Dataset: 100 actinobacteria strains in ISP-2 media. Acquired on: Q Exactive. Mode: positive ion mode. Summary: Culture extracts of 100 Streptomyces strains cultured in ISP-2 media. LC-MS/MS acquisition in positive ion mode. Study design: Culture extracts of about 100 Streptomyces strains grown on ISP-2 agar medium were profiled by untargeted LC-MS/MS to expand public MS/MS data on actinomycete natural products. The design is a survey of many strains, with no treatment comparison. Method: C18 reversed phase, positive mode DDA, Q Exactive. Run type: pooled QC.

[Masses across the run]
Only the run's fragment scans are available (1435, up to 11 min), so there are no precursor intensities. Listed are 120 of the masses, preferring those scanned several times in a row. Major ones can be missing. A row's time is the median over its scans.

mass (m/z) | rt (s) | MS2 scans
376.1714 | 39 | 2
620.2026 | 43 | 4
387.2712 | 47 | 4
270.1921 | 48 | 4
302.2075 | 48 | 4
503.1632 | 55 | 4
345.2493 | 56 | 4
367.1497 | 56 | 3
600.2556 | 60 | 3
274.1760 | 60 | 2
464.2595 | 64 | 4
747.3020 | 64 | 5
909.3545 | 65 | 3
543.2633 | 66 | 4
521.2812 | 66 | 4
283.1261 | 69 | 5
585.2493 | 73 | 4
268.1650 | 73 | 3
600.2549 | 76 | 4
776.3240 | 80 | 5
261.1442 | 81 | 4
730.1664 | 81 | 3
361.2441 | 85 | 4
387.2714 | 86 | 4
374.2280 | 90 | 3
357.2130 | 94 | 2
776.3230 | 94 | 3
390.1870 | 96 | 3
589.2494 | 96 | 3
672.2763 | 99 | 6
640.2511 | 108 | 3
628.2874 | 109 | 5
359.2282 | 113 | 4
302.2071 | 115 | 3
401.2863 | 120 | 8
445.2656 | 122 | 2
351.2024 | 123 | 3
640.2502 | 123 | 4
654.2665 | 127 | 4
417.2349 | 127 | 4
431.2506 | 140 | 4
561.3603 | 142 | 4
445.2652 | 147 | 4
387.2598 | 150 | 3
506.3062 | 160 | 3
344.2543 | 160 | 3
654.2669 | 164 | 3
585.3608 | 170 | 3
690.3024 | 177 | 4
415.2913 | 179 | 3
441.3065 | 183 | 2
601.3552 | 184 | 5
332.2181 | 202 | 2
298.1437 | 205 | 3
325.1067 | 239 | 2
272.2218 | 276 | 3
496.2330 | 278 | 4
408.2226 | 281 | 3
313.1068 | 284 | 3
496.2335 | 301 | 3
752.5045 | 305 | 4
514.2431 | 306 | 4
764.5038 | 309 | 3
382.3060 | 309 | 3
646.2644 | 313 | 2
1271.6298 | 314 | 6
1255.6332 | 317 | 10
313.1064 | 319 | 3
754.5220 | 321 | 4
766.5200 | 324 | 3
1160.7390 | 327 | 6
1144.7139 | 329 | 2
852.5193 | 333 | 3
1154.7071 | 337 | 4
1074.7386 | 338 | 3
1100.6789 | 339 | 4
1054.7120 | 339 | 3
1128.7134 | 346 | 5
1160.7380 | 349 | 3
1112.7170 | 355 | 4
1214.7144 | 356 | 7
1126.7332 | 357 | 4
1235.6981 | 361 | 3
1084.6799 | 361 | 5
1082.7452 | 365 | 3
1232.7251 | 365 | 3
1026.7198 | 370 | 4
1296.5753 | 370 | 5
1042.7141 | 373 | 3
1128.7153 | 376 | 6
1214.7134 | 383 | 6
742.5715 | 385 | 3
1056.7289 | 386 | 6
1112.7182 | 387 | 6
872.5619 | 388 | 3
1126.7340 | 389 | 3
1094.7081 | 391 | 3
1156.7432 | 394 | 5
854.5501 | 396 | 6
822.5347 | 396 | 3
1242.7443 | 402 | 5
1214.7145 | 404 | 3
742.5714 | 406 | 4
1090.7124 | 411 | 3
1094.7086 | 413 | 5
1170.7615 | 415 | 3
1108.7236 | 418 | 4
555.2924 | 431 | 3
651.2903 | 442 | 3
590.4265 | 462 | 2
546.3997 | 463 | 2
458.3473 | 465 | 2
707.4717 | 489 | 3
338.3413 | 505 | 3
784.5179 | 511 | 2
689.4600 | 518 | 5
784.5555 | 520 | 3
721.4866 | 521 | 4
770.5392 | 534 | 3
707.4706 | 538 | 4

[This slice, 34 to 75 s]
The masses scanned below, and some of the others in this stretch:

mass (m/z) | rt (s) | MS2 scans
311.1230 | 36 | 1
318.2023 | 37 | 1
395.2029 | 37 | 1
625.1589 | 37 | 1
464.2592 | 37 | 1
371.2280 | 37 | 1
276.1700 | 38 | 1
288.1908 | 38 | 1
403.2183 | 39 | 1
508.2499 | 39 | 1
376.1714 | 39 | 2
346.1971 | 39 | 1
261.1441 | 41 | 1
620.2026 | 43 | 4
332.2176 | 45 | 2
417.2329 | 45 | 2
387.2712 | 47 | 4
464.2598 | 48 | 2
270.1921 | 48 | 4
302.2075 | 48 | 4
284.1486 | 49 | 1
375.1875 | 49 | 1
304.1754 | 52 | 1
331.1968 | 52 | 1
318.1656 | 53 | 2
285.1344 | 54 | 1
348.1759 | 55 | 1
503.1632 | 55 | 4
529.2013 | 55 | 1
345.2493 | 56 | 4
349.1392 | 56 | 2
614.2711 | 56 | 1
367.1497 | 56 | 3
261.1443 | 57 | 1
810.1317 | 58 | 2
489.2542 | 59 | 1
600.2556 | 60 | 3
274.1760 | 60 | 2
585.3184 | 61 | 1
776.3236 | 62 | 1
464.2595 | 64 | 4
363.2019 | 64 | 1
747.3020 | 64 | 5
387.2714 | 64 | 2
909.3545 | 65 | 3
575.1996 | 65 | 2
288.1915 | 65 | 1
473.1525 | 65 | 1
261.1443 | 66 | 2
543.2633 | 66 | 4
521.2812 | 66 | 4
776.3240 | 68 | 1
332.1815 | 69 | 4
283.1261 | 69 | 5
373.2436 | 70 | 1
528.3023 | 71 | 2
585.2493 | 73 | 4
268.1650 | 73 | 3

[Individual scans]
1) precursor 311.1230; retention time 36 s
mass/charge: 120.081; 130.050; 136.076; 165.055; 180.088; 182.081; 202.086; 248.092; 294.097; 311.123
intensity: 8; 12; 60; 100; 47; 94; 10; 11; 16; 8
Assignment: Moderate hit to Glutamyltyrosine, NC(CCC(O)=NC(Cc1ccc(O)cc1)C(=O)O)C(=O)O; C14H18N2O6 as [M+H]+. The formula is firmer than the structure.
Assigned peaks:
  130.050 C5H8NO3+ (loss of C9H11NO3)
  136.076 C8H10NO+ (loss of C6H9NO5)
  165.055 C9H9O3+ (loss of C5H10N2O3)
  182.081 C9H12NO3+ (loss of C5H7NO3)
  202.086 C12H12NO2+ (loss of C2H7NO4)
  248.092 C13H14NO4+ (loss of CH5NO2)
  294.097 C14H16NO6+ (loss of NH3)
  311.123 C14H19N2O6+ precursor

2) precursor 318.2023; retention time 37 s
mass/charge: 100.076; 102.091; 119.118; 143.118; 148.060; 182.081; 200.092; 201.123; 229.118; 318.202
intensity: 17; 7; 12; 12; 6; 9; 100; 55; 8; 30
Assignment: C14H28N3O5+; most likely C14H27N3O5 as [M+H]+. No structure assigned.
Assigned peaks:
  100.076 C5H10NO+
  102.091 C5H12NO+
  119.118 C5H15N2O+ (loss of C9H13NO4)
  143.118 C7H15N2O+ (loss of C7H13NO4)
  148.060 C5H10NO4+ (loss of C9H18N2O)
  200.092 C9H14NO4+ (loss of C5H14N2O)
  201.123 C9H17N2O3+ (loss of C5H11NO2)
  229.118 C10H17N2O4+ (loss of C4H11NO)
  318.202 C14H28N3O5+ precursor
Chance of each structure for C14H27N3O5 [M+H]+:
  NCCCCCN(O)C(=O)CCC(=O)NCCCCC(=O)O (in silico), p=0.13
  CC(C)C(NC(=O)CCC(=O)N(O)CCCCCN)C(=O)O (in silico), p=0.03
  none of these, p=0.84

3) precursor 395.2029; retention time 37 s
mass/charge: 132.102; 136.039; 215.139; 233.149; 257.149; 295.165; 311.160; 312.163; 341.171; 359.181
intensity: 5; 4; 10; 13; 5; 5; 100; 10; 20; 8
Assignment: C16H31N2O9+; most likely C16H30N2O9 as [M+H]+. No structure assigned.
Assigned peaks:
  132.102 C6H14NO2+
  136.039 C7H6NO2+
  215.139 C10H19N2O3+ (loss of C6H12O6)
  233.149 C10H21N2O4+ (loss of C6H10O5)
  257.149 C12H21N2O4+ (loss of C4H10O5)
  295.165 C15H23N2O4+
  311.160 C15H23N2O5+
  341.171 C16H25N2O6+ (loss of 3 H2O)
  359.181 C16H27N2O7+ (loss of 2 H2O)

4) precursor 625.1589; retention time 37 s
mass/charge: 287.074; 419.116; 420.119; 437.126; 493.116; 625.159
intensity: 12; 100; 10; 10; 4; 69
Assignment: C22H34NaO19+; most likely C22H34O19 as [M+Na]+. No structure assigned.
Assigned peaks:
  287.074 C10H16NaO8+
  419.116 C15H24NaO12+
  437.126 C15H26NaO13+ (loss of C7H8O6)
  493.116 C17H26NaO15+ (loss of C5H8O4)
  625.159 C22H34NaO19+ precursor
Chance of each structure for C22H34O19 [M+Na]+:
  Ribocitrin, O=C(O)CCC(CC(=O)O)(OC1OC(CO)C(OC2OC(CO)C(O)C2OC2OC(CO)C(O)C2O)C1O)C(=O)O, p=0.46
  O=C(O)CCC(CC(=O)O)(OC1OC(CO)C(OC2OC(CO)C(O)C2O)C1OC1OC(CO)C(O)C1O)C(=O)O, p=0.18
  none of these, p=0.36

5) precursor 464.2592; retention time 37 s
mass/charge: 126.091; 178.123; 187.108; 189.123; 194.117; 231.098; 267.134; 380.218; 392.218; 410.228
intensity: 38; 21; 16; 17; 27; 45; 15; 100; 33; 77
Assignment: Mass differences fit 3 H2O to 410.228. By mass alone: 126.091 C7H12NO+. Candidate ion formulas, none certain: C20H38N3O9+ 0.10.

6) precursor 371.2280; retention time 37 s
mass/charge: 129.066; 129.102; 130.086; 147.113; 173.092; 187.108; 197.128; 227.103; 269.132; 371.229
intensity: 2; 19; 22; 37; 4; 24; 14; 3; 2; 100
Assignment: C17H31N4O5+; most likely C17H30N4O5 as [M+H]+. No structure assigned.
Assigned peaks:
  129.066 C5H9N2O2+
  129.102 C6H13N2O+
  130.086 C6H12NO2+
  147.113 C6H15N2O2+
  173.092 C7H13N2O3+ (loss of C10H18N2O2)
  187.108 C8H15N2O3+ (loss of C9H16N2O2)
  197.128 C10H17N2O2+ (loss of C7H14N2O3)
  227.103 C10H15N2O4+ (loss of C7H16N2O)
  371.229 C17H31N4O5+ precursor
Chance of each structure for C17H30N4O5 [M+H]+:
  Pyroglutamylisoleucyllysine, CCC(C)C(NC(=O)C1CCC(=O)N1)C(=O)NC(CCCCN)C(=O)O, p=0.24
  PyroGlu-Leu-Lys, CC(C)CC(NC(=O)C1CCC(=O)N1)C(=O)NC(CCCCN)C(=O)O, p=0.18
  none of these, p=0.58

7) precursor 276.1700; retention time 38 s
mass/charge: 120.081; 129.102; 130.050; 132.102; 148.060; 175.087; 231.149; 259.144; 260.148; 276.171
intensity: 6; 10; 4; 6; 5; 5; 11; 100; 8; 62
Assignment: C15H22N3O2+; most likely C15H21N3O2 as [M+H]+. No structure assigned.
Assigned peaks:
  120.081 C8H10N+ (loss of C7H12N2O2)
  129.102 C6H13N2O+ (loss of C9H9NO)
  132.102 C6H14NO2+ (loss of C9H8N2)
  175.087 C10H11N2O+ (loss of C5H11NO)
  231.149 C14H19N2O+ (loss of CH3NO)
  259.144 C15H19N2O2+ (loss of NH3)
  276.171 C15H22N3O2+ precursor
Chance of each structure for C15H21N3O2 [M+H]+:
  3-(4-aminobutyl)-6-benzylpiperazine-2,5-dione, NCCCCC1NC(=O)C(Cc2ccccc2)NC1=O, p=0.39
  none of these, p=0.61

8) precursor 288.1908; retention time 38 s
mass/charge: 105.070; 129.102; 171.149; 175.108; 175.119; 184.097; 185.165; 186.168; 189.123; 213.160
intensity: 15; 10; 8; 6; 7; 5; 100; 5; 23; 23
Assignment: Ion formula probably C13H26N3O4+.
Assigned peaks:
  105.070 C8H9+
  129.102 C6H13N2O+ (loss of C7H13NO3)
  171.149 C9H19N2O+ (loss of C4H7NO3)
  175.108 C7H15N2O3+ (loss of C6H11NO)
  184.097 C9H14NO3+ (loss of C4H12N2O)
  185.165 C10H21N2O+ (loss of C3H5NO3)
  189.123 C8H17N2O3+ (loss of C5H9NO)
  213.160 C11H21N2O2+ (loss of C2H5NO2)

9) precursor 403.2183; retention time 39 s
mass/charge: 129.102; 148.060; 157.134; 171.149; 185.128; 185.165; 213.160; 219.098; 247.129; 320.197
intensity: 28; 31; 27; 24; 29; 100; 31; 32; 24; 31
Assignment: Ion formula probably C17H31N4O7+. Another ion of the same compound would help confirm this.
Assigned peaks:
  129.102 C6H13N2O+
  148.060 C5H10NO4+
  157.134 C8H17N2O+
  171.149 C9H19N2O+
  185.128 C9H17N2O2+
  185.165 C10H21N2O+
  213.160 C11H21N2O2+ (loss of C6H10N2O5)
  219.098 C8H15N2O5+ (loss of C9H16N2O2)
  247.129 C10H19N2O5+ (loss of C7H12N2O2)

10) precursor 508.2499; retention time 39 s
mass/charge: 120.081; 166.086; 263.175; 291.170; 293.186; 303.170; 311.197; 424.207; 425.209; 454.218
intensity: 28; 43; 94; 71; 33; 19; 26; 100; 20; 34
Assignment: Mass differences fit 3 H2O to 454.218. By mass alone: 120.081 C8H10N+.

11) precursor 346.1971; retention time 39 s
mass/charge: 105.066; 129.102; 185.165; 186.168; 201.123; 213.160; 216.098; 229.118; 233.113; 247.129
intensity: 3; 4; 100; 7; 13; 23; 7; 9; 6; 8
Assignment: C15H28N3O6+; most likely C15H27N3O6 as [M+H]+. No structure assigned. Class: Polypeptides.
Assigned peaks:
  185.165 C10H21N2O+ (loss of C5H7NO5)
  201.123 C9H17N2O3+ (loss of C6H11NO3)
  213.160 C11H21N2O2+ (loss of C4H7NO4)
  216.098 C8H14N3O4+ (loss of C7H14O2)
  229.118 C10H17N2O4+ (loss of C5H11NO2)
  233.113 C9H17N2O5+ (loss of C6H11NO)
  247.129 C10H19N2O5+ (loss of C5H9NO)
Chance of each structure for C15H27N3O6 [M+H]+:
  Leu-Val-Asp, CC(C)CC(N)C(=O)NC(C(=O)NC(CC(=O)O)C(=O)O)C(C)C, p=0.06
  Ile-Val-Asp, CCC(C)C(N)C(=O)NC(C(=O)NC(CC(=O)O)C(=O)O)C(C)C, p=0.05
  Val-Leu-Asp, CC(C)CC(NC(=O)C(N)C(C)C)C(=O)NC(CC(=O)O)C(=O)O, p=0.04
  none of these, p=0.85

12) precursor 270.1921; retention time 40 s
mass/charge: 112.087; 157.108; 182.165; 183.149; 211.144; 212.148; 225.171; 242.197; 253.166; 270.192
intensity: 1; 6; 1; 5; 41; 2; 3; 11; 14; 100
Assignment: Ion formula C12H24N5O2+; adduct and structure open.
Assigned peaks:
  157.108 C6H13N4O+ (loss of C6H11NO)
  183.149 C10H19N2O+ (loss of C2H5N3O)
  211.144 C11H19N2O2+ (loss of CH5N3)
  225.171 C11H21N4O+ (loss of CH3NO)
  242.197 C11H24N5O+ (loss of CO)
  253.166 C12H21N4O2+ (loss of NH3)
  270.192 C12H24N5O2+ precursor

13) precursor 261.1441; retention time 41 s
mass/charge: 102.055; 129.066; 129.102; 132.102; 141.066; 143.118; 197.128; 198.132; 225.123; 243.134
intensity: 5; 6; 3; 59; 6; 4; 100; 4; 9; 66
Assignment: Tentatively Glu-Leu, CC(C)CC(NC(=O)C(N)CCC(=O)O)C(=O)O or a related isomer (C11H20N2O5, [M+H]+).
Assigned peaks:
  102.055 C4H8NO2+ (loss of C7H13NO3)
  129.066 C5H9N2O2+ (loss of C6H12O3)
  132.102 C6H14NO2+ (loss of C5H7NO3)
  141.066 C6H9N2O2+ (loss of C5H12O3)
  197.128 C10H17N2O2+ (loss of CH2O2 + H2O)
  225.123 C11H17N2O3+ (loss of 2 H2O)
  243.134 C11H19N2O4+ (loss of H2O)
Chance of each structure for C11H20N2O5 [M+H]+:
  Glu-Leu, CC(C)CC(NC(=O)C(N)CCC(=O)O)C(=O)O, p=0.34
  glutamylisoleucine, CCC(C)C(NC(=O)C(N)CCC(=O)O)C(=O)O, p=0.05
  none of these, p=0.61

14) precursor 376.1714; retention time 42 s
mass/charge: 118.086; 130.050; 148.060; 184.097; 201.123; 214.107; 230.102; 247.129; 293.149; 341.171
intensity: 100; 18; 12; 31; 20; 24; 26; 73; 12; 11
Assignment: C15H26N3O8+; most likely C15H25N3O8 as [M+H]+. No structure assigned.
Assigned peaks:
  118.086 C5H12NO2+
  130.050 C5H8NO3+
  148.060 C5H10NO4+
  184.097 C9H14NO3+ (loss of C6H12N2O5)
  201.123 C9H17N2O3+ (loss of C6H9NO5)
  214.107 C10H16NO4+ (loss of C5H10N2O4)
  230.102 C10H16NO5+ (loss of C5H10N2O3)
  247.129 C10H19N2O5+ (loss of C5H7NO3)
Chance of each structure for C15H25N3O8 [M+H]+:
  CC(C)C(NC(=O)CCC(NC(=O)CCC(N)C(=O)O)C(=O)O)C(=O)O (in silico), p=0.13
  none of these, p=0.87

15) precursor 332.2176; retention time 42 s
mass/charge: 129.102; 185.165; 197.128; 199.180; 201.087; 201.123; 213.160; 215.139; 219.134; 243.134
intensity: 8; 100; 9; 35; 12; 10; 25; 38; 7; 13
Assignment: C15H30N3O5+; most likely C15H29N3O5 as [M+H]+. No structure assigned.
Assigned peaks:
  129.102 C6H13N2O+
  185.165 C10H21N2O+ (loss of C5H9NO4)
  197.128 C10H17N2O2+ (loss of C5H13NO3)
  199.180 C11H23N2O+ (loss of C4H7NO4)
  201.087 C8H13N2O4+ (loss of C7H17NO)
  201.123 C9H17N2O3+ (loss of C6H13NO2)
  213.160 C11H21N2O2+ (loss of C4H9NO3)
  215.139 C10H19N2O3+ (loss of C5H11NO2)
  219.134 C9H19N2O4+ (loss of C6H11NO)
  243.134 C11H19N2O4+ (loss of C4H11NO)

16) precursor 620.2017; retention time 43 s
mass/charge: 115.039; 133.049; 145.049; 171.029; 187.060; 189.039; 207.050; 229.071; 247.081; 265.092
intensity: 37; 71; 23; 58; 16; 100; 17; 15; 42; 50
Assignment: Tentatively Ribocitrin, O=C(O)CCC(CC(=O)O)(OC1OC(CO)C(OC2OC(CO)C(O)C2OC2OC(CO)C(O)C2O)C1O)C(=O)O or a related isomer (C22H34O19, [M+NH4]+).
Assigned peaks:
  115.039 C5H7O3+
  133.049 C5H9O4+
  145.049 C6H9O4+
  171.029 C7H7O5+
  187.060 C8H11O5+
  189.039 C7H9O6+
  207.050 C7H11O7+
  229.071 C10H13O6+
  247.081 C10H15O7+
  265.092 C10H17O8+
Chance of each structure for C22H34O19 [M+NH4]+:
  Ribocitrin, O=C(O)CCC(CC(=O)O)(OC1OC(CO)C(OC2OC(CO)C(O)C2OC2OC(CO)C(O)C2O)C1O)C(=O)O, p=0.43
  O=C(O)CCC(CC(=O)O)(OC1OC(CO)C(OC2OC(CO)C(O)C2O)C1OC1OC(CO)C(O)C1O)C(=O)O, p=0.11
  none of these, p=0.46

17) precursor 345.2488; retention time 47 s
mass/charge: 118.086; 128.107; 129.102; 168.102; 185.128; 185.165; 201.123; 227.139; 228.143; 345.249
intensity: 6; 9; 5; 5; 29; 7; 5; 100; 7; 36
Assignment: C16H33N4O4+; most likely C16H32N4O4 as [M+H]+. No structure assigned.
Assigned peaks:
  118.086 C5H12NO2+
  128.107 C7H14NO+
  129.102 C6H13N2O+
  168.102 C9H14NO2+ (loss of C7H19N3O2)
  185.128 C9H17N2O2+ (loss of C7H16N2O2)
  185.165 C10H21N2O+ (loss of C6H12N2O3)
  201.123 C9H17N2O3+ (loss of C7H16N2O)
  227.139 C11H19N2O3+ (loss of C5H14N2O)
  345.249 C16H33N4O4+ precursor
Chance of each structure for C16H32N4O4 [M+H]+:
  CC(=O)NCCCCCNC(=O)CCC(=O)N(O)CCCCCN (in silico), p=0.19
  none of these, p=0.81

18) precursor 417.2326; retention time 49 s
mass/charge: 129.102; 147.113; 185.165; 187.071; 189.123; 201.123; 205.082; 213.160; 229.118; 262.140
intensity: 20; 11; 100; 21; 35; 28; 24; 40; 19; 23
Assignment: Ion formula probably C18H33N4O7+. A better scan would help confirm this.
Assigned peaks:
  129.102 C6H13N2O+
  147.113 C6H15N2O2+
  185.165 C10H21N2O+
  187.071 C7H11N2O4+
  189.123 C8H17N2O3+
  201.123 C9H17N2O3+
  205.082 C7H13N2O5+
  213.160 C11H21N2O2+
  229.118 C10H17N2O4+ (loss of C8H16N2O3)
  262.140 C10H20N3O5+ (loss of C8H13NO2)
Chance of each structure for C18H32N4O7 [M+H]+:
  CCC(C)C(N)C(=O)NC(C(=O)NC(CC(=O)O)C(=O)NC(C)C(=O)O)C(C)C (in silico), p=0.08
  CC(C)CC(N)C(=O)NC(C(=O)NC(CC(=O)O)C(=O)NC(C)C(=O)O)C(C)C (in silico), p=0.04
  none of these, p=0.88

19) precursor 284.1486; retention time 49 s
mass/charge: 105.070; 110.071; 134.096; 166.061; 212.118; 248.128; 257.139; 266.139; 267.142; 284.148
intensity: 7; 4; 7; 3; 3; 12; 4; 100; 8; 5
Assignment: C14H22NO5+; most likely C14H21NO5 as [M+H]+. No structure assigned.
Assigned peaks:
  105.070 C8H9+ (loss of C6H13NO5)
  134.096 C9H12N+ (loss of C5H10O5)
  248.128 C14H18NO3+ (loss of 2 H2O)
  266.139 C14H20NO4+ (loss of H2O)
  284.148 C14H22NO5+ precursor
Chance of each structure for C14H21NO5 [M+H]+:
  3,4,5,6-tetrahydroxy-2-(2-phenylethylamino)hexanal, O=CC(NCCc1ccccc1)C(O)C(O)C(O)CO, p=0.14
  OCC1OC(O)(CNCCc2ccccc2)C(O)C1O (in silico), p=0.05
  OC1COC(O)(CNCCc2ccccc2)C(O)C1O (in silico), p=0.05
  OCC1(O)OC(CNCCc2ccccc2)C(O)C1O, p=0.03
  none of these, p=0.73

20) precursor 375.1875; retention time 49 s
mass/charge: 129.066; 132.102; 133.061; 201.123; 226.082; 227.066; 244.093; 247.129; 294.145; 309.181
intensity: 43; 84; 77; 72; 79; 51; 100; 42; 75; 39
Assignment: C15H27N4O7+; most likely C15H26N4O7 as [M+H]+. No structure assigned.
Assigned peaks:
  129.066 C5H9N2O2+
  132.102 C6H14NO2+
  133.061 C4H9N2O3+
  201.123 C9H17N2O3+ (loss of C6H10N2O4)
  226.082 C9H12N3O4+ (loss of C6H15NO3)
  227.066 C9H11N2O5+ (loss of C6H16N2O2)
  244.093 C9H14N3O5+ (loss of C6H13NO2)
  247.129 C10H19N2O5+ (loss of C5H8N2O2)
  294.145 C14H20N3O4+

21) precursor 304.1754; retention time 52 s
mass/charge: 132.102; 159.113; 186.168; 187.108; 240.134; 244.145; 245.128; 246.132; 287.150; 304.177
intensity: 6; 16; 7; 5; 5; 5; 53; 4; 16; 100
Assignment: Tentatively N=C(N)NCCCC1NC(=O)C(Cc2ccccc2)NC1=O or a related isomer (C15H21N5O2, [M+H]+). Class: Carboxylic acids and derivatives.
Assigned peaks:
  132.102 C6H14NO2+ (loss of C9H8N4)
  159.113 C7H15N2O2+ (loss of C8H7N3)
  244.145 C14H18N3O+ (loss of CH4N2O)
  245.128 C14H17N2O2+ (loss of CH5N3)
  287.150 C15H19N4O2+ (loss of NH3)
  304.177 C15H22N5O2+ precursor

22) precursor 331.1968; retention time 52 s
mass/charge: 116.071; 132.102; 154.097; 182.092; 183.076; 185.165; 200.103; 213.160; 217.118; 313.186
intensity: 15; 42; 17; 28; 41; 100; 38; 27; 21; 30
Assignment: C14H27N4O5+; most likely C14H26N4O5 as [M+H]+. No structure assigned.
Assigned peaks:
  116.071 C5H10NO2+
  132.102 C6H14NO2+ (loss of C8H13N3O3)
  154.097 C7H12N3O+ (loss of C7H15NO4)
  182.092 C8H12N3O2+ (loss of C6H15NO3)
  183.076 C8H11N2O3+ (loss of C6H16N2O2)
  185.165 C10H21N2O+ (loss of C4H6N2O4)
  200.103 C8H14N3O3+ (loss of C6H13NO2)
  213.160 C11H21N2O2+ (loss of C3H6N2O3)
  217.118 C9H17N2O4+ (loss of C5H10N2O)
  313.186 C14H25N4O4+ (loss of H2O)

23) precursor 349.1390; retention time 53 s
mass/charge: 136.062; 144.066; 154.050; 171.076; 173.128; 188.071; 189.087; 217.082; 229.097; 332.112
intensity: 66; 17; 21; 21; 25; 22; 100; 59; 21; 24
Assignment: C17H21N2O6+; most likely C17H20N2O6 as [M+H]+. No structure assigned.
Assigned peaks:
  144.066 C6H10NO3+
  154.050 C7H8NO3+ (loss of C10H13NO3)
  171.076 C7H11N2O3+ (loss of C10H10O3)
  188.071 C11H10NO2+ (loss of C6H11NO4)
  189.087 C7H13N2O4+ (loss of C10H8O2)
  217.082 C8H13N2O5+ (loss of C9H8O)
  229.097 C13H13N2O2+ (loss of C4H8O4)
  332.112 C17H18NO6+ (loss of NH3)
Chance of each structure for C17H20N2O6 [M+H]+:
  O=C(O)CCCC(NC(Cc1c[nH]c2ccccc12)C(=O)O)C(=O)O, p=0.26
  none of these, p=0.74

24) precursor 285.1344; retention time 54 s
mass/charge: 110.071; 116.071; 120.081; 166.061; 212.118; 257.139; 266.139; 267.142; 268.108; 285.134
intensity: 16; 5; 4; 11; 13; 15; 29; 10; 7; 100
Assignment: Ion formula probably C15H17N4O2+.
Assigned peaks:
  110.071 C5H8N3+ (loss of C10H9NO2)
  116.071 C5H10NO2+ (loss of C10H7N3)
  120.081 C8H10N+ (loss of C7H7N3O2)
  166.061 C7H8N3O2+ (loss of C8H9N)
  212.118 C13H14N3+ (loss of C2H3NO2)
  257.139 C14H17N4O+ (loss of CO)
  268.108 C15H14N3O2+ (loss of NH3)
  285.134 C15H17N4O2+ precursor
Chance of each structure for C15H16N4O2 [M+H]+:
  CYCLO(-HIS-PHE), O=C1NC(Cc2cnc[nH]2)C(=O)NC1Cc1ccccc1, p=0.34
  none of these, p=0.66

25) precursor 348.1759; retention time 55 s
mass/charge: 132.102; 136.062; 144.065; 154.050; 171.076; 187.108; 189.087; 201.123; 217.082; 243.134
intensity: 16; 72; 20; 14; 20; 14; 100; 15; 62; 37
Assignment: C14H26N3O7+; most likely C14H25N3O7 as [M+H]+. No structure assigned.
Assigned peaks:
  132.102 C6H14NO2+
  144.065 C6H10NO3+
  154.050 C7H8NO3+ (loss of C7H18N2O4)
  171.076 C7H11N2O3+ (loss of C7H15NO4)
  187.108 C8H15N2O3+ (loss of C6H11NO4)
  189.087 C7H13N2O4+ (loss of C7H13NO3)
  201.123 C9H17N2O3+ (loss of C5H9NO4)
  217.082 C8H13N2O5+ (loss of C6H13NO2)
  243.134 C11H19N2O4+ (loss of C3H7NO3)

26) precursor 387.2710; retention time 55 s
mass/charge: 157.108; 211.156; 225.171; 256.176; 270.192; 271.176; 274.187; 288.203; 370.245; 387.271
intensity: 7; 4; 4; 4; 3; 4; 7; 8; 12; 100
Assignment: C17H35N6O4+; most likely C17H34N6O4 as [M+H]+. No structure assigned.
Assigned peaks:
  157.108 C6H13N4O+
  211.156 C10H19N4O+ (loss of C7H16N2O3)
  225.171 C11H21N4O+ (loss of C6H14N2O3)
  256.176 C11H22N5O2+ (loss of C6H13NO2)
  270.192 C12H24N5O2+ (loss of C5H11NO2)
  271.176 C12H23N4O3+ (loss of C5H12N2O)
  274.187 C11H24N5O3+ (loss of C6H11NO)
  288.203 C12H26N5O3+ (loss of C5H9NO)
  370.245 C17H32N5O4+ (loss of NH3)
  387.271 C17H35N6O4+ precursor
Chance of each structure for C17H34N6O4 [M+H]+:
  Arg-Val-Ile, CCC(C)C(NC(=O)C(NC(=O)C(N)CCCN=C(N)N)C(C)C)C(=O)O, p=0.13
  none of these, p=0.87

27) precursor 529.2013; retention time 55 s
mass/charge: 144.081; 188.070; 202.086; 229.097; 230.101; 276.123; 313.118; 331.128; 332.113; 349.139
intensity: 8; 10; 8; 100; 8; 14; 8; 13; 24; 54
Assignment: C23H33N2O12+; most likely C23H32N2O12 as [M+H]+. No structure assigned.
Assigned peaks:
  144.081 C10H10N+
  188.070 C11H10NO2+
  202.086 C12H12NO2+
  229.097 C13H13N2O2+
  276.123 C15H18NO4+
  331.128 C17H19N2O5+ (loss of C6H14O7)
  332.113 C17H18NO6+ (loss of C6H15NO6)
  349.139 C17H21N2O6+ (loss of C6H12O6)

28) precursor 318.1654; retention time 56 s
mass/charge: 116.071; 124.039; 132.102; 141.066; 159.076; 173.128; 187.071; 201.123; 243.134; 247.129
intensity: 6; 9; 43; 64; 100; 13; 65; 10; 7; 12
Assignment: C13H24N3O6+; most likely C13H23N3O6 as [M+H]+. No structure assigned.
Assigned peaks:
  116.071 C5H10NO2+
  124.039 C6H6NO2+ (loss of C7H18N2O4)
  132.102 C6H14NO2+ (loss of C7H10N2O4)
  141.066 C6H9N2O2+ (loss of C7H15NO4)
  159.076 C6H11N2O3+ (loss of C7H13NO3)
  173.128 C8H17N2O2+ (loss of C5H7NO4)
  187.071 C7H11N2O4+ (loss of C6H13NO2)
  201.123 C9H17N2O3+ (loss of C4H7NO3)
  243.134 C11H19N2O4+ (loss of C2H5NO2)
  247.129 C10H19N2O5+ (loss of C3H5NO)

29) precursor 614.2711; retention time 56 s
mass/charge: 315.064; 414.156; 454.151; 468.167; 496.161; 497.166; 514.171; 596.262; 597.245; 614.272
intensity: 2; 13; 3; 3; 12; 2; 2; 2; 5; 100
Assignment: Mass differences fit NH3 to 597.245, H2O to 596.262. Candidate ion formulas, none certain: C31H40N3O10+ 0.49.

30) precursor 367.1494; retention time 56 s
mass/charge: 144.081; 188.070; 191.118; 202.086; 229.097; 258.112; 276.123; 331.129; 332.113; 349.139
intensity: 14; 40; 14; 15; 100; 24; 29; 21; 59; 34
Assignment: [M+H]+ of C17H22N2O7; probably 1-beta-D-Glucopyranosyl-L-tryptophan, NC(Cc1cn(C2OC(CO)C(O)C(O)C2O)c2ccccc12)C(=O)O or a near isomer.
Assigned peaks:
  144.081 C10H10N+
  188.070 C11H10NO2+ (loss of C6H13NO5)
  191.118 C11H15N2O+ (loss of C6H8O6)
  202.086 C12H12NO2+ (loss of C5H11NO5)
  229.097 C13H13N2O2+ (loss of C4H10O5)
  258.112 C15H16NO3+ (loss of C2H7NO4)
  276.123 C15H18NO4+ (loss of C2H5NO3)
  331.129 C17H19N2O5+ (loss of 2 H2O)
  332.113 C17H18NO6+ (loss of H2O + NH3)
  349.139 C17H21N2O6+ (loss of H2O)

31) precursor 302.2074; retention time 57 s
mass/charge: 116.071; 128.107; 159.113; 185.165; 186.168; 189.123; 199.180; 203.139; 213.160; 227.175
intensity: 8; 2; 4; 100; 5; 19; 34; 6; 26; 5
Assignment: C14H28N3O4+; most likely C14H27N3O4 as [M+H]+. No structure assigned.
Assigned peaks:
  116.071 C5H10NO2+ (loss of C9H18N2O2)
  185.165 C10H21N2O+ (loss of C4H7NO3)
  189.123 C8H17N2O3+ (loss of C6H11NO)
  199.180 C11H23N2O+ (loss of C3H5NO3)
  203.139 C9H19N2O3+ (loss of C5H9NO)
  213.160 C11H21N2O2+ (loss of C3H7NO2)
  227.175 C12H23N2O2+ (loss of C2H5NO2)

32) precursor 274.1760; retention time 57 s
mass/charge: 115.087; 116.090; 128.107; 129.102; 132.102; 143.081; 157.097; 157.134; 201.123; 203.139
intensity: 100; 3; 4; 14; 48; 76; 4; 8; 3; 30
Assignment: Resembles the [M+H]+ spectrum of Ala-Ala-Ala (CC(N)C(=O)NC(C)C(=O)NC(C)C(=O)O, m/z 232.1292); the precursor differs by +C3H6. That gives C12H23N3O4 ([M+H]+). The link is tentative.
Assigned peaks:
  115.087 C5H11N2O+ (loss of C7H13NO3)
  132.102 C6H14NO2+ (loss of C6H10N2O2)
  143.081 C6H11N2O2+ (loss of C6H13NO2)
  157.134 C8H17N2O+ (loss of C4H7NO3)
  203.139 C9H19N2O3+ (loss of C3H5NO)

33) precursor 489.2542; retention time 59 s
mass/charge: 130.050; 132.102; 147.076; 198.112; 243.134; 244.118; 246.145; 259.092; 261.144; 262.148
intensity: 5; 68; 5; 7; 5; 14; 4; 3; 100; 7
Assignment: Ion formula C21H37N4O9+; adduct and structure open.
Assigned peaks:
  130.050 C5H8NO3+
  132.102 C6H14NO2+
  147.076 C5H11N2O3+
  198.112 C10H16NO3+
  243.134 C11H19N2O4+
  244.118 C11H18NO5+
  261.144 C11H21N2O5+

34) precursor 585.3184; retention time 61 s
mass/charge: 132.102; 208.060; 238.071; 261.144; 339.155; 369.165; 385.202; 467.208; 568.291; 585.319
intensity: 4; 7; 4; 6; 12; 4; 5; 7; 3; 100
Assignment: Mass differences fit NH3 to 568.291. By mass alone: 132.102 C6H14NO2+.

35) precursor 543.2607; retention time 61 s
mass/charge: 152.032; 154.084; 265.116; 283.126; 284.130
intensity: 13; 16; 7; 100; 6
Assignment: Ion formula C22H40N4NaO10+; adduct and structure open. Class: Carboxylic acids and derivatives.
Assigned peaks:
  152.032 C5H7NNaO3+
  154.084 C6H13NNaO2+
  265.116 C11H18N2NaO4+
  283.126 C11H20N2NaO5+

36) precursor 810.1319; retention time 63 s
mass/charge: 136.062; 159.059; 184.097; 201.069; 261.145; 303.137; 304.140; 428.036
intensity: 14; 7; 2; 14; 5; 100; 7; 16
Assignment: Level 2: Acetyl-CoA | C23H38N7O17P3S | [M+H]+ | CC(=O)SCCNC(=O)CCNC(=O)C(O)C(C)(C)COP(=O)(O)OP(=O)(O)OCC1OC(n2cnc3c(N)ncnc32)C(O)C1OP(=O)(O)O.
Assigned peaks:
  136.062 C5H6N5+ protonated adenine
  159.059 C6H11N2OS+

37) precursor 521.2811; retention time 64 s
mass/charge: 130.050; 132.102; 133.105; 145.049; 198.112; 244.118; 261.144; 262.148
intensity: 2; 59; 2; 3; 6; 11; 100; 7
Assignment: Ion formula C22H41N4O10+; adduct and structure open.
Assigned peaks:
  132.102 C6H14NO2+
  198.112 C10H16NO3+
  244.118 C11H18NO5+
  261.144 C11H21N2O5+

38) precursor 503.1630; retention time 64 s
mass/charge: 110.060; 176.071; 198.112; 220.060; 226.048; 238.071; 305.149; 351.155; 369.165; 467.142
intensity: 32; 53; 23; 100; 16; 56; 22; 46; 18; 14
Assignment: C17H32N2O13P+; most likely C17H31N2O13P as [M+H]+. No structure assigned.
Assigned peaks:
  110.060 C6H8NO+
  176.071 C10H10NO2+
  198.112 C10H16NO3+
  220.060 C11H10NO4+
  226.048 C6H13NO6P+
  238.071 C11H12NO5+
  305.149 C16H21N2O4+
  467.142 C17H28N2O11P+ (loss of 2 H2O)
Chance of each structure for C17H31N2O13P [M+H]+:
  CC(C)CC(NC(=O)CCC(NCC(=O)C(O)C(O)C(O)COP(=O)(O)O)C(=O)O)C(=O)O (in silico), p=0.08
  CCC(C)C(NC(=O)CCC(NCC(=O)C(O)C(O)C(O)COP(=O)(O)O)C(=O)O)C(=O)O (in silico), p=0.04
  none of these, p=0.88

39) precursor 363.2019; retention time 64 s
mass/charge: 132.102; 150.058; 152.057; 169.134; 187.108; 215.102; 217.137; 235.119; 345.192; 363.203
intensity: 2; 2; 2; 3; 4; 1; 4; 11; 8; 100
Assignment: Mass differences fit H2O to 345.192. Candidate ion formulas, none certain: C18H27N4O4+ 0.83. The first would be C18H26N4O4 as [M+H]+. Under C18H27N4O4+: fragment formulas: 345.192 C18H25N4O3+, 235.119 C11H15N4O2+, 215.102 C9H15N2O4+, 187.108 C8H15N2O3+, 169.134 C9H17N2O+, 132.102 C6H14NO2+.

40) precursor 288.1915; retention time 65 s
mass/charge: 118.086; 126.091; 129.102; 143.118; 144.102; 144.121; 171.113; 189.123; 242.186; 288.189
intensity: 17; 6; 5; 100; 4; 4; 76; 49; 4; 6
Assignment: C13H26N3O4+; most likely C13H25N3O4 as [M+H]+. No structure assigned.
Assigned peaks:
  118.086 C5H12NO2+ (loss of C8H14N2O2)
  126.091 C7H12NO+ (loss of C6H14N2O3)
  129.102 C6H13N2O+ (loss of C7H13NO3)
  143.118 C7H15N2O+ (loss of C6H11NO3)
  171.113 C8H15N2O2+ (loss of C5H11NO2)
  189.123 C8H17N2O3+ (loss of C5H9NO)
  288.189 C13H26N3O4+ precursor
Chance of each structure for C13H25N3O4 [M+H]+:
  Gly-Leu-Val, CC(C)CC(NC(=O)CN)C(=O)NC(C(=O)O)C(C)C, p=0.06
  Gly-Ile-Val, CCC(C)C(NC(=O)CN)C(=O)NC(C(=O)O)C(C)C, p=0.04
  none of these, p=0.90

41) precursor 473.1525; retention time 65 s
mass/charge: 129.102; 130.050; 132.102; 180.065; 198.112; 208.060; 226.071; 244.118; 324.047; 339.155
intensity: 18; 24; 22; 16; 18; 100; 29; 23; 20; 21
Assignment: By mass alone: 132.102 C6H14NO2+, 130.050 C5H8NO3+, 129.102 C6H13N2O+. Candidate ion formulas, none certain: C18H25N4O11+ 0.13.

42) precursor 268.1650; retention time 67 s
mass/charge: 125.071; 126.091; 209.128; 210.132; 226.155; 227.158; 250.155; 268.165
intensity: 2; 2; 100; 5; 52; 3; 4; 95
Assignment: C13H22N3O3+; most likely C13H21N3O3 as [M+H]+. No structure assigned.
Assigned peaks:
  209.128 C11H17N2O2+ (loss of C2H5NO)
  226.155 C11H20N3O2+ (loss of C2H2O)
  268.165 C13H22N3O3+ precursor
Chance of each structure for C13H21N3O3 [M+H]+:
  CC(=O)NCCCCC1NC(=O)C2CCCN2C1=O (in silico), p=0.21
  none of these, p=0.79

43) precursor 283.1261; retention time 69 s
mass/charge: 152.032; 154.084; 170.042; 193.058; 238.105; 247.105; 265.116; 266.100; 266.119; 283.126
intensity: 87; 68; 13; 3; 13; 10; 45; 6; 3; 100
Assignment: Tentatively gamma-Glutamylleucine, CC(C)CC(NC(=O)CCC(N)C(=O)O)C(=O)O or a related isomer (C11H20N2O5, [M+Na]+). Class: Carboxylic acids and derivatives.
Assigned peaks:
  152.032 C5H7NNaO3+ (loss of C6H13NO2)
  154.084 C6H13NNaO2+ (loss of C5H7NO3)
  170.042 C5H9NNaO4+ (loss of C6H11NO)
  193.058 C7H10N2NaO3+ (loss of C4H10O2)
  238.105 C10H17NNaO4+ (loss of CH3NO)
  265.116 C11H18N2NaO4+ (loss of H2O)
  266.100 C11H17NNaO5+ (loss of NH3)
  283.126 C11H20N2NaO5+ precursor
Chance of each structure for C11H20N2O5 [M+Na]+:
  gamma-Glutamylleucine, CC(C)CC(NC(=O)CCC(N)C(=O)O)C(=O)O, p=0.15
  gamma-Glu-Ile, CCC(C)C(NC(=O)CCC(N)C(=O)O)C(=O)O, p=0.05
  none of these, p=0.80

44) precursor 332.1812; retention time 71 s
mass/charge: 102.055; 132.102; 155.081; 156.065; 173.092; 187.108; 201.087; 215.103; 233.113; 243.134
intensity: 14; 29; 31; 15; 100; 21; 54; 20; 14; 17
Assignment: C14H26N3O6+; most likely C14H25N3O6 as [M+H]+. No structure assigned.
Assigned peaks:
  102.055 C4H8NO2+
  132.102 C6H14NO2+
  155.081 C7H11N2O2+ (loss of C7H15NO4)
  156.065 C7H10NO3+ (loss of C7H16N2O3)
  173.092 C7H13N2O3+ (loss of C7H13NO3)
  187.108 C8H15N2O3+ (loss of C6H11NO3)
  201.087 C8H13N2O4+ (loss of C6H13NO2)
  215.103 C9H15N2O4+ (loss of C5H11NO2)
  233.113 C9H17N2O5+ (loss of C5H9NO)
  243.134 C11H19N2O4+ (loss of C3H7NO2)

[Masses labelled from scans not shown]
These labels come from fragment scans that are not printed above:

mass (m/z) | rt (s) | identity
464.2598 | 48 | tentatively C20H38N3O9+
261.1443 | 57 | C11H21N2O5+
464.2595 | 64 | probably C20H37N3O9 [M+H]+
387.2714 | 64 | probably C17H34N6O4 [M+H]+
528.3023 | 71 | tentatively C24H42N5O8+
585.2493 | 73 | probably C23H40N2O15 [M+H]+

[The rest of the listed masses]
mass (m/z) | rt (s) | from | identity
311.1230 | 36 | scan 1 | tentatively Glutamyltyrosine or an isomer, C14H18N2O6 [M+H]+
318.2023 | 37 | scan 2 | probably C14H27N3O5 [M+H]+
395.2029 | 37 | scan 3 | probably C16H30N2O9 [M+H]+
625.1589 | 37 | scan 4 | probably C22H34O19 [M+Na]+
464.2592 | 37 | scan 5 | unknown
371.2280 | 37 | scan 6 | probably C17H30N4O5 [M+H]+
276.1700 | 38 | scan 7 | probably C15H21N3O2 [M+H]+
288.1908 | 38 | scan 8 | tentatively C13H26N3O4+
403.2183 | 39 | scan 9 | tentatively C17H31N4O7+
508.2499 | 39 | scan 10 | unknown
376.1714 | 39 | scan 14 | probably C15H25N3O8 [M+H]+
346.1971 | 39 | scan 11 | probably C15H27N3O6 [M+H]+
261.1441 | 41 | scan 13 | tentatively Glu-Leu or an isomer, C11H20N2O5 [M+H]+
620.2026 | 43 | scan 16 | tentatively Ribocitrin or an isomer, C22H34O19 [M+NH4]+
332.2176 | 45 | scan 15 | probably C15H29N3O5 [M+H]+
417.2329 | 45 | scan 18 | tentatively C18H33N4O7+
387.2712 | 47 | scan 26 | probably C17H34N6O4 [M+H]+
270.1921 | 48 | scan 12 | C12H24N5O2+
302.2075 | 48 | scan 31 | probably C14H27N3O4 [M+H]+
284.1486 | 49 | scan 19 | probably C14H21NO5 [M+H]+
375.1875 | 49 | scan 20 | probably C15H26N4O7 [M+H]+
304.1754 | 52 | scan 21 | tentatively N=C(N)NCCCC1NC(=O)C(Cc2ccccc2)NC1=O or an isomer, C15H21N5O2 [M+H]+
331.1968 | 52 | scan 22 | probably C14H26N4O5 [M+H]+
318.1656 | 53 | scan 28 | probably C13H23N3O6 [M+H]+
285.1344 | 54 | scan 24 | tentatively C15H17N4O2+
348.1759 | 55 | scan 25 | probably C14H25N3O7 [M+H]+
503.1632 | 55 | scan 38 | probably C17H31N2O13P [M+H]+
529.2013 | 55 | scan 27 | probably C23H32N2O12 [M+H]+
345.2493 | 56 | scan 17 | probably C16H32N4O4 [M+H]+
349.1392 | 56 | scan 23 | probably C17H20N2O6 [M+H]+
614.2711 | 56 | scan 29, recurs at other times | unknown (perhaps background, or a peak's tail)
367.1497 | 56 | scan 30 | likely 1-beta-D-Glucopyranosyl-L-tryptophan or an isomer, C17H22N2O7 [M+H]+
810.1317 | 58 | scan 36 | putatively Acetyl-CoA, C23H38N7O17P3S [M+H]+
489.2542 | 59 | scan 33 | C21H37N4O9+
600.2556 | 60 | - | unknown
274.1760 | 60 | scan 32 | probably C12H23N3O4 [M+H]+
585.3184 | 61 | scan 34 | unknown
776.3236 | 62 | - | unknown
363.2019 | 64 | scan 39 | unknown
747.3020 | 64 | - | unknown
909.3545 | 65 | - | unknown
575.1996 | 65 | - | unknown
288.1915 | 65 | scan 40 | probably C13H25N3O4 [M+H]+
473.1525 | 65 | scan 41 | unknown
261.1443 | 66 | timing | probably [M+H]+ of the molecule that gives 283.1261 (tentatively gamma-Glutamylleucine or an isomer)
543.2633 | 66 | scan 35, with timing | probably [2M+Na]+ of the molecule that gives 283.1261 (tentatively gamma-Glutamylleucine or an isomer)
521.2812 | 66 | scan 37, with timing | probably [2M+H]+ of the molecule that gives 283.1261 (tentatively gamma-Glutamylleucine or an isomer)
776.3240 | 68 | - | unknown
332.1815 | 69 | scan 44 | probably C14H25N3O6 [M+H]+
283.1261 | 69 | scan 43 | tentatively gamma-Glutamylleucine or an isomer, C11H20N2O5 [M+Na]+
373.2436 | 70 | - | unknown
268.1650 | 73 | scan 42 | probably C13H21N3O3 [M+H]+

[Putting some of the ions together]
- At 69 s, 4 masses probably come from one molecule, tentatively gamma-Glutamylleucine or an isomer (C11H20N2O5): 283.1261 [M+Na]+, 261.1443 [M+H]+, 521.2812 [2M+H]+ and 543.2633 [2M+Na]+.